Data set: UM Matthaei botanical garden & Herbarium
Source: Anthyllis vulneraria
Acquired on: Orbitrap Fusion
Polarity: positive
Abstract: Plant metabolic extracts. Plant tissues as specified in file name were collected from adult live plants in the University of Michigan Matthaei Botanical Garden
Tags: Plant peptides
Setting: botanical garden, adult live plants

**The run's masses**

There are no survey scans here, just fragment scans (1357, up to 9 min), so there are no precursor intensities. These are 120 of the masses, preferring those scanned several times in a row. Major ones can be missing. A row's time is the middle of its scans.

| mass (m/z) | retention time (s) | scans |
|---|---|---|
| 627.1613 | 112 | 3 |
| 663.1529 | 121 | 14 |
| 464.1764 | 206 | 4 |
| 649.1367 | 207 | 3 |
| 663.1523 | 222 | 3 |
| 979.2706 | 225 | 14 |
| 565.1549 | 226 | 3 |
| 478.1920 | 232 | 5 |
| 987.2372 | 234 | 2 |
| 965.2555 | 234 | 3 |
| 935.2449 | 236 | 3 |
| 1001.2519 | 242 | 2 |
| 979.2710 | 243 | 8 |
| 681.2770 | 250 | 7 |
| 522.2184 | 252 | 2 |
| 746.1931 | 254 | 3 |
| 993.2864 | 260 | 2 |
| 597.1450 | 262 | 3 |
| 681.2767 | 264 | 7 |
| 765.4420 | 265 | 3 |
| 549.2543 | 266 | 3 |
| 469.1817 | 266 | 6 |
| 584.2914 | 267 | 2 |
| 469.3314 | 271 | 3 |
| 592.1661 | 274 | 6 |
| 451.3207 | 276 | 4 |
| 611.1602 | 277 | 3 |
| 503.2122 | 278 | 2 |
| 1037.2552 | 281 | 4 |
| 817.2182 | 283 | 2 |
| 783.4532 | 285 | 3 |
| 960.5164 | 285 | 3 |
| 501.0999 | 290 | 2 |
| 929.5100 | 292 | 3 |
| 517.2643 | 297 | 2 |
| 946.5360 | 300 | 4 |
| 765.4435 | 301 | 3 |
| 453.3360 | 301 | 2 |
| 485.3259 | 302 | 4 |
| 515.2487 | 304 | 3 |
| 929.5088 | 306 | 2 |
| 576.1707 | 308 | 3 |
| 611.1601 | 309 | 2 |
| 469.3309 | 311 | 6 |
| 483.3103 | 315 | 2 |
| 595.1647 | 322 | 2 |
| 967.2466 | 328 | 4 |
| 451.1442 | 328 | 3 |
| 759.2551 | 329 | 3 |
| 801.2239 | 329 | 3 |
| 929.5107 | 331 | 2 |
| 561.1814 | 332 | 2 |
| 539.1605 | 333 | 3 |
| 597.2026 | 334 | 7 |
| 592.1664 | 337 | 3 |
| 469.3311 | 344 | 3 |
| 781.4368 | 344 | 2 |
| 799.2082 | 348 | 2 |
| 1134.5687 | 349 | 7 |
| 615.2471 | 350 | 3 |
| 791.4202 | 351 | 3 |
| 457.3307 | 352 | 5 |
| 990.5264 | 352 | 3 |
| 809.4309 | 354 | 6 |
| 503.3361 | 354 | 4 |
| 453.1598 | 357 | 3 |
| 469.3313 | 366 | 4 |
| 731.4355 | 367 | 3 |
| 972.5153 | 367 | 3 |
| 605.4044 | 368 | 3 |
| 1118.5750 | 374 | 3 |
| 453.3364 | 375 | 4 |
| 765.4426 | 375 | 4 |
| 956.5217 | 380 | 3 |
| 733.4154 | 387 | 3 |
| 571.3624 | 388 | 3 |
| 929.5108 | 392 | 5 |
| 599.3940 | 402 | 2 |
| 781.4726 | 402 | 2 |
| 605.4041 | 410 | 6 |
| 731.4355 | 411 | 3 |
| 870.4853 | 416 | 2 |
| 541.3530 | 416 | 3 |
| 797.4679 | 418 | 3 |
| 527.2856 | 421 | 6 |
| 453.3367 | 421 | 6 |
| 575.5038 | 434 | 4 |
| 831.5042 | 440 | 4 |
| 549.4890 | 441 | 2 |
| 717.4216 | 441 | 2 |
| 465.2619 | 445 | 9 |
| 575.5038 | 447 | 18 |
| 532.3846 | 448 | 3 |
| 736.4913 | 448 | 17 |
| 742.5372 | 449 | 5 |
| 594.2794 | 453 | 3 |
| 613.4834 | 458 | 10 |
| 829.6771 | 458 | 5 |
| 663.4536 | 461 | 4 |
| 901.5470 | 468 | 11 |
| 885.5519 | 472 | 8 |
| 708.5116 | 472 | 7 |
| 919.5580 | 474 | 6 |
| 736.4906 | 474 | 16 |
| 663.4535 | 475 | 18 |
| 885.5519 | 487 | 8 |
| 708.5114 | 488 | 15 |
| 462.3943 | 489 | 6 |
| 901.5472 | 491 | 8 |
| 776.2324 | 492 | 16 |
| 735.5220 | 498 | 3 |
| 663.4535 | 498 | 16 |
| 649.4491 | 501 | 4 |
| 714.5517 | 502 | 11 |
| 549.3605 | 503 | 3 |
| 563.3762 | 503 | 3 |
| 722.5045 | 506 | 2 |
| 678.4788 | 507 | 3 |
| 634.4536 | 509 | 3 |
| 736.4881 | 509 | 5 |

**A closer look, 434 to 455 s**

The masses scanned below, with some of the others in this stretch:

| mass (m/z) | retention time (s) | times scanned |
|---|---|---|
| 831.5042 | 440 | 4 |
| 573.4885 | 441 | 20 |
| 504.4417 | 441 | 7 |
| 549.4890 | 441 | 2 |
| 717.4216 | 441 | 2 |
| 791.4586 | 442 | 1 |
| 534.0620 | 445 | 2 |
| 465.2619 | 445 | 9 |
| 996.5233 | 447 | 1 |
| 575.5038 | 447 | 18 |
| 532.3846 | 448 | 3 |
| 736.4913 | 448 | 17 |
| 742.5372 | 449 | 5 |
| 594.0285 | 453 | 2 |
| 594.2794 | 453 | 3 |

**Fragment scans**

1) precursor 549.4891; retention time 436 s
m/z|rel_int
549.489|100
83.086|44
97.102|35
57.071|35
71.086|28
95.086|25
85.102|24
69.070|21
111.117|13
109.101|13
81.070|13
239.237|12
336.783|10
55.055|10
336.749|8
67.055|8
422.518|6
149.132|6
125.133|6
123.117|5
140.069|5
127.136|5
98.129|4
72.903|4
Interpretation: The ion is C35H65O4+. (p = 0.97).
Annotated peaks:
55.055: C4H7+
57.071: C4H9+
67.055: C5H7+
69.070: C5H9+
71.086: C5H11+
81.070: C6H9+
83.086: C6H11+
85.102: C6H13+
95.086: C7H11+
97.102: C7H13+
109.101: C8H13+
111.117: C8H15+
123.117: C9H15+
125.133: C9H17+
149.132: C11H17+
239.237: C16H31O+
549.489: C35H65O4+ (precursor)

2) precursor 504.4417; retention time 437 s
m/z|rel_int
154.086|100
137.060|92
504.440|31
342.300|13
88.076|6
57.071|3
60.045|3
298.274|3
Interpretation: C32H57NO3, [M+H]+: CCCCCCCCCCCCCCCCCCCCCCCC(=O)NCCc1ccc(O)c(O)c1 or an isomer (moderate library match). Branching and double-bond position are not determined by this spectrum.
Annotated peaks:
57.071: C4H9+
137.060: C8H9O2+
154.086: C8H12NO2+
504.440: C32H58NO3+ (precursor)

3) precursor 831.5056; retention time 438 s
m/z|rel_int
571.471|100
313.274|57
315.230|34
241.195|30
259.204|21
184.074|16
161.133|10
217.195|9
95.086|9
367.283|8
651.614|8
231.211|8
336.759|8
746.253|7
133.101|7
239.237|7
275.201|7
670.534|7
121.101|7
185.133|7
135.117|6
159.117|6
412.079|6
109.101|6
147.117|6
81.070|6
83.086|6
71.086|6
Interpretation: Small ions: 161.133 C12H17+, 159.117 C12H15+, 147.117 C11H15+, 135.117 C10H15+, 133.101 C10H13+, 121.101 C9H13+, 109.101 C8H13+, 95.086 C7H11+, 83.086 C6H11+, 81.070 C6H9+, 71.086 C5H11+.

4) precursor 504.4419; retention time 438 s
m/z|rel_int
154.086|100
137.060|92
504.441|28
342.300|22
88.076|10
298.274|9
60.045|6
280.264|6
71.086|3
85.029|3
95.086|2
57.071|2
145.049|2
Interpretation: C32H57NO3, [M+H]+: CCCCCCCCCCCCCCCCCCCCCCCC(=O)NCCc1ccc(O)c(O)c1 or an isomer (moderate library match). Chain, branch and double-bond positions are not determined.
Annotated peaks:
57.071: C4H9+
71.086: C5H11+
95.086: C7H11+
137.060: C8H9O2+
154.086: C8H12NO2+
504.441: C32H58NO3+ (precursor)

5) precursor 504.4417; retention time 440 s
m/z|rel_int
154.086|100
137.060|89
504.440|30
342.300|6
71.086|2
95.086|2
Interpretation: C32H57NO3, [M+H]+, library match (level 2). SMILES CCCCCCCCCCCCCCCCCCCCCCCC(=O)NCCc1ccc(O)c(O)c1 Chain, branch and double-bond positions are not determined.
Annotated peaks:
71.086: C5H11+
95.086: C7H11+
137.060: C8H9O2+
154.086: C8H12NO2+
504.440: C32H58NO3+ (precursor)

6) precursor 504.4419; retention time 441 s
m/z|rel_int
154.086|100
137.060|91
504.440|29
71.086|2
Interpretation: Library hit: CCCCCCCCCCCCCCCCCCCCCCCC(=O)NCCc1ccc(O)c(O)c1; C32H57NO3; [M+H]+. The spectrum does not place double bonds or branches.
Annotated peaks:
71.086: C5H11+
137.060: C8H9O2+
154.086: C8H12NO2+
504.440: C32H58NO3+ (precursor)

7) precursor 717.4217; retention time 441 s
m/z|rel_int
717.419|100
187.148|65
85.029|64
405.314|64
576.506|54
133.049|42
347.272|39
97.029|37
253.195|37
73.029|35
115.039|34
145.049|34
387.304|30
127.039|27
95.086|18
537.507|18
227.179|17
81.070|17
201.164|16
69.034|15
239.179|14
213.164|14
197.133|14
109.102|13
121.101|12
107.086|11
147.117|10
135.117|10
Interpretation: Best ion formula, uncertain: C40H61O11+. (p = 0.60).
Annotated peaks:
69.034: C4H5O+
73.029: C3H5O2+
81.070: C6H9+
85.029: C4H5O2+
95.086: C7H11+
97.029: C5H5O2+
107.086: C8H11+
109.102: C8H13+
115.039: C5H7O3+
121.101: C9H13+
127.039: C6H7O3+
133.049: C5H9O4+
135.117: C10H15+
147.117: C11H15+
187.148: C14H19+
197.133: C15H17+
201.164: C15H21+
213.164: C16H21+
227.179: C17H23+
239.179: C18H23+
253.195: C19H25+
387.304: C29H39+
405.314: C29H41O+
717.419: C40H61O11+ (precursor)

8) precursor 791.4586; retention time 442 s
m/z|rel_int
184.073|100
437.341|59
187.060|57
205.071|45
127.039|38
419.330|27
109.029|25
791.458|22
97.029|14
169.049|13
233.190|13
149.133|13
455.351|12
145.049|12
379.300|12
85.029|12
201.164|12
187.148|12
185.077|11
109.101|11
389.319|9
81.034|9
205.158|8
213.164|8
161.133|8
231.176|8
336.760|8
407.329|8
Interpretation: Small ions: 161.133 C12H17+, 149.133 C11H17+, 109.101 C8H13+, 97.029 C5H5O2+, 85.029 C4H5O2+, 81.034 C5H5O+.

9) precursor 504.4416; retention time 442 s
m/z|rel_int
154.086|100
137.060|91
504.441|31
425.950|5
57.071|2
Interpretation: C32H57NO3, [M+H]+, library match (level 2). SMILES CCCCCCCCCCCCCCCCCCCCCCCC(=O)NCCc1ccc(O)c(O)c1 The spectrum does not place double bonds or branches.
Annotated peaks:
57.071: C4H9+
137.060: C8H9O2+
154.086: C8H12NO2+
504.441: C32H58NO3+ (precursor)

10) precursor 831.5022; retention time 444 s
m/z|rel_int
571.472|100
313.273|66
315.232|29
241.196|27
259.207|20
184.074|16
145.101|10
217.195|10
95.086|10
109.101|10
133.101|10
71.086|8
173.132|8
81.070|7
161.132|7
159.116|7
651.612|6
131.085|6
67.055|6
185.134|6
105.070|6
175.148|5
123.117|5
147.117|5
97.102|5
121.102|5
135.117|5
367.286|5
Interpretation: Best ion formula, uncertain: C43H76O13P+. This ion alone may not settle the call. (p = 0.63).
Annotated peaks:
67.055: C5H7+
71.086: C5H11+
81.070: C6H9+
95.086: C7H11+
97.102: C7H13+
105.070: C8H9+
109.101: C8H13+
121.102: C9H13+
123.117: C9H15+
131.085: C10H11+
133.101: C10H13+
135.117: C10H15+
145.101: C11H13+
147.117: C11H15+
161.132: C12H17+
173.132: C13H17+
175.148: C13H19+
185.134: C14H17+
217.195: C16H25+
241.196: C18H25+
259.207: C18H27O+
313.273: C19H37O3+
315.232: C21H31O2+
367.286: C22H39O4+
571.472: C37H63O4+

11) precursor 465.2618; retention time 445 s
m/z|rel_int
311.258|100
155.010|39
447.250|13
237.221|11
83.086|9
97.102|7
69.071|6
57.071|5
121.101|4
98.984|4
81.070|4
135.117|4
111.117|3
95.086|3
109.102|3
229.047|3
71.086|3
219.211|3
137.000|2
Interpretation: Tentatively the lipid LPG 16:1 (C22H43O9P, [M+H-H2O]+). (p = 0.61).
Annotated peaks:
57.071: C4H9+
69.071: C5H9+
83.086: C6H11+
97.102: C7H13+
121.101: C9H13+
155.010: C3H8O5P+
237.221: C16H29O+
311.258: C19H35O3+
447.250: C22H40O7P+ (loss of H2O)

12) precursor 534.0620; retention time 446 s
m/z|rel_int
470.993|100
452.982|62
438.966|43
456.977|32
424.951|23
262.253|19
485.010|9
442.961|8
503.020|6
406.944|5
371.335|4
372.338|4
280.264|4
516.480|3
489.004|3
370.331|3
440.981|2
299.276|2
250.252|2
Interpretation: Likely inorganic or metal-containing ion. (p = 0.80)

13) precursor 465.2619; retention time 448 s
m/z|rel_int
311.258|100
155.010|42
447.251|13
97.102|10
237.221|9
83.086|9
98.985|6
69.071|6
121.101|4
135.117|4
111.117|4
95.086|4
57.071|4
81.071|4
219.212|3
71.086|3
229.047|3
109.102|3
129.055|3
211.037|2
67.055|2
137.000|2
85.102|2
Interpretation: Tentatively the lipid LPG 16:1 (C22H43O9P, [M+H-H2O]+). (p = 0.61).
Annotated peaks:
69.071: C5H9+
83.086: C6H11+
95.086: C7H11+
97.102: C7H13+
98.985: H4O4P+
111.117: C8H15+
121.101: C9H13+
135.117: C10H15+
155.010: C3H8O5P+
237.221: C16H29O+
311.258: C19H35O3+
447.251: C22H40O7P+ (loss of H2O)

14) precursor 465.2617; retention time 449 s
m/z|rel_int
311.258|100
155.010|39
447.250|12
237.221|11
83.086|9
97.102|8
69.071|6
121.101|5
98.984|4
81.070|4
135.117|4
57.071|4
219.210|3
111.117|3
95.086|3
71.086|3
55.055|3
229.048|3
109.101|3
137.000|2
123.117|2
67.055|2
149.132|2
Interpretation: Tentatively the lipid LPG 16:1 (C22H43O9P, [M+H-H2O]+). (p = 0.61).
Annotated peaks:
69.071: C5H9+
81.070: C6H9+
83.086: C6H11+
97.102: C7H13+
98.984: H4O4P+
121.101: C9H13+
155.010: C3H8O5P+
237.221: C16H29O+
311.258: C19H35O3+
447.250: C22H40O7P+ (loss of H2O)

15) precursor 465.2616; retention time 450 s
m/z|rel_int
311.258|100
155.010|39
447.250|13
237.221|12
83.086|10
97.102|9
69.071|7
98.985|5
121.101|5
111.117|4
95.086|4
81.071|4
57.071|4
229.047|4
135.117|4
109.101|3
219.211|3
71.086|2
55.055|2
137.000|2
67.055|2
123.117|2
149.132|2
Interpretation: Tentatively the lipid LPG 16:1 (C22H43O9P, [M+H-H2O]+). (p = 0.61).
Annotated peaks:
69.071: C5H9+
83.086: C6H11+
95.086: C7H11+
97.102: C7H13+
98.985: H4O4P+
111.117: C8H15+
121.101: C9H13+
155.010: C3H8O5P+
237.221: C16H29O+
311.258: C19H35O3+
447.250: C22H40O7P+ (loss of H2O)

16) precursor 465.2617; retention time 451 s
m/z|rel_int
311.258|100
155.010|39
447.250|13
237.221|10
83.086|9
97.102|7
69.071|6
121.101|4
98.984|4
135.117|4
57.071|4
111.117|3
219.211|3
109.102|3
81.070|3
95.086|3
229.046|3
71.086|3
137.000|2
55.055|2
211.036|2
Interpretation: Tentatively the lipid LPG 16:1 (C22H43O9P, [M+H-H2O]+). (p = 0.61).
Annotated peaks:
69.071: C5H9+
83.086: C6H11+
97.102: C7H13+
121.101: C9H13+
155.010: C3H8O5P+
237.221: C16H29O+
311.258: C19H35O3+
447.250: C22H40O7P+ (loss of H2O)

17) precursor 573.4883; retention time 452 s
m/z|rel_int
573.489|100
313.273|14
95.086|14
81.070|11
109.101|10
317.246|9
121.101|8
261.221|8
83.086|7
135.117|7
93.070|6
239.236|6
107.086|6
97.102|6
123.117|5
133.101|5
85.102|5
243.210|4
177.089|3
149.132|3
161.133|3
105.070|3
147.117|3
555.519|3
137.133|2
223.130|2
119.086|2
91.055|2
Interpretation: Best ion formula, uncertain: C37H65O4+.
Annotated peaks:
81.070: C6H9+
83.086: C6H11+
85.102: C6H13+
91.055: C7H7+
93.070: C7H9+
95.086: C7H11+
97.102: C7H13+
105.070: C8H9+
107.086: C8H11+
109.101: C8H13+
119.086: C9H11+
121.101: C9H13+
123.117: C9H15+
133.101: C10H13+
135.117: C10H15+
137.133: C10H17+
147.117: C11H15+
149.132: C11H17+
161.133: C12H17+
239.236: C16H31O+
243.210: C18H27+
261.221: C18H29O+
313.273: C19H37O3+
573.489: C37H65O4+ (precursor)

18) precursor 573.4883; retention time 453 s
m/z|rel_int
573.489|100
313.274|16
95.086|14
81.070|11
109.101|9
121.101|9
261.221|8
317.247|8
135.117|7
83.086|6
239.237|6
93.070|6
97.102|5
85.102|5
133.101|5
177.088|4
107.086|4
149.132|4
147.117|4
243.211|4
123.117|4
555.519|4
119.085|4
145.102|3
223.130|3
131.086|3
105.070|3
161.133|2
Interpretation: Best ion formula, uncertain: C37H65O4+.
Annotated peaks:
81.070: C6H9+
83.086: C6H11+
85.102: C6H13+
93.070: C7H9+
95.086: C7H11+
97.102: C7H13+
105.070: C8H9+
107.086: C8H11+
109.101: C8H13+
119.085: C9H11+
121.101: C9H13+
123.117: C9H15+
131.086: C10H11+
133.101: C10H13+
135.117: C10H15+
145.102: C11H13+
147.117: C11H15+
149.132: C11H17+
161.133: C12H17+
239.237: C16H31O+
243.211: C18H27+
261.221: C18H29O+
313.274: C19H37O3+
317.247: C21H33O2+
573.489: C37H65O4+ (precursor)

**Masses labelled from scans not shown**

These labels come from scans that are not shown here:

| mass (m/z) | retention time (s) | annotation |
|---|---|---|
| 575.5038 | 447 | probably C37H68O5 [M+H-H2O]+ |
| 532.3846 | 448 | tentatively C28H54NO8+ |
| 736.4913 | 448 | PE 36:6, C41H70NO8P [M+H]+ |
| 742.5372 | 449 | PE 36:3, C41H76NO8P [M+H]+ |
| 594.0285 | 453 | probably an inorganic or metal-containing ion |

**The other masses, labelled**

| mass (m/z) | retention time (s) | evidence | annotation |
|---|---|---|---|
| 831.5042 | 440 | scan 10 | tentatively C43H76O13P+ |
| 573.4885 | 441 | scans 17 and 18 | tentatively C37H65O4+ |
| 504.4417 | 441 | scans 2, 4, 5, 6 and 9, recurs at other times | putatively CCCCCCCCCCCCCCCCCCCCCCCC(=O)NCCc1ccc(O)c(O)c1 or an isomer, C32H57NO3 [M+H]+ (perhaps background, or a peak's tail) |
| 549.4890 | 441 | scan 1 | C35H65O4+ |
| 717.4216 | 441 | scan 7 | tentatively C40H61O11+ |
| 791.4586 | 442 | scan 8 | unlabelled |
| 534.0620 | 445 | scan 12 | probably an inorganic or metal-containing ion |
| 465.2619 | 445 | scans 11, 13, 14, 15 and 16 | tentatively LPG 16:1, C22H43O9P [M+H-H2O]+ |
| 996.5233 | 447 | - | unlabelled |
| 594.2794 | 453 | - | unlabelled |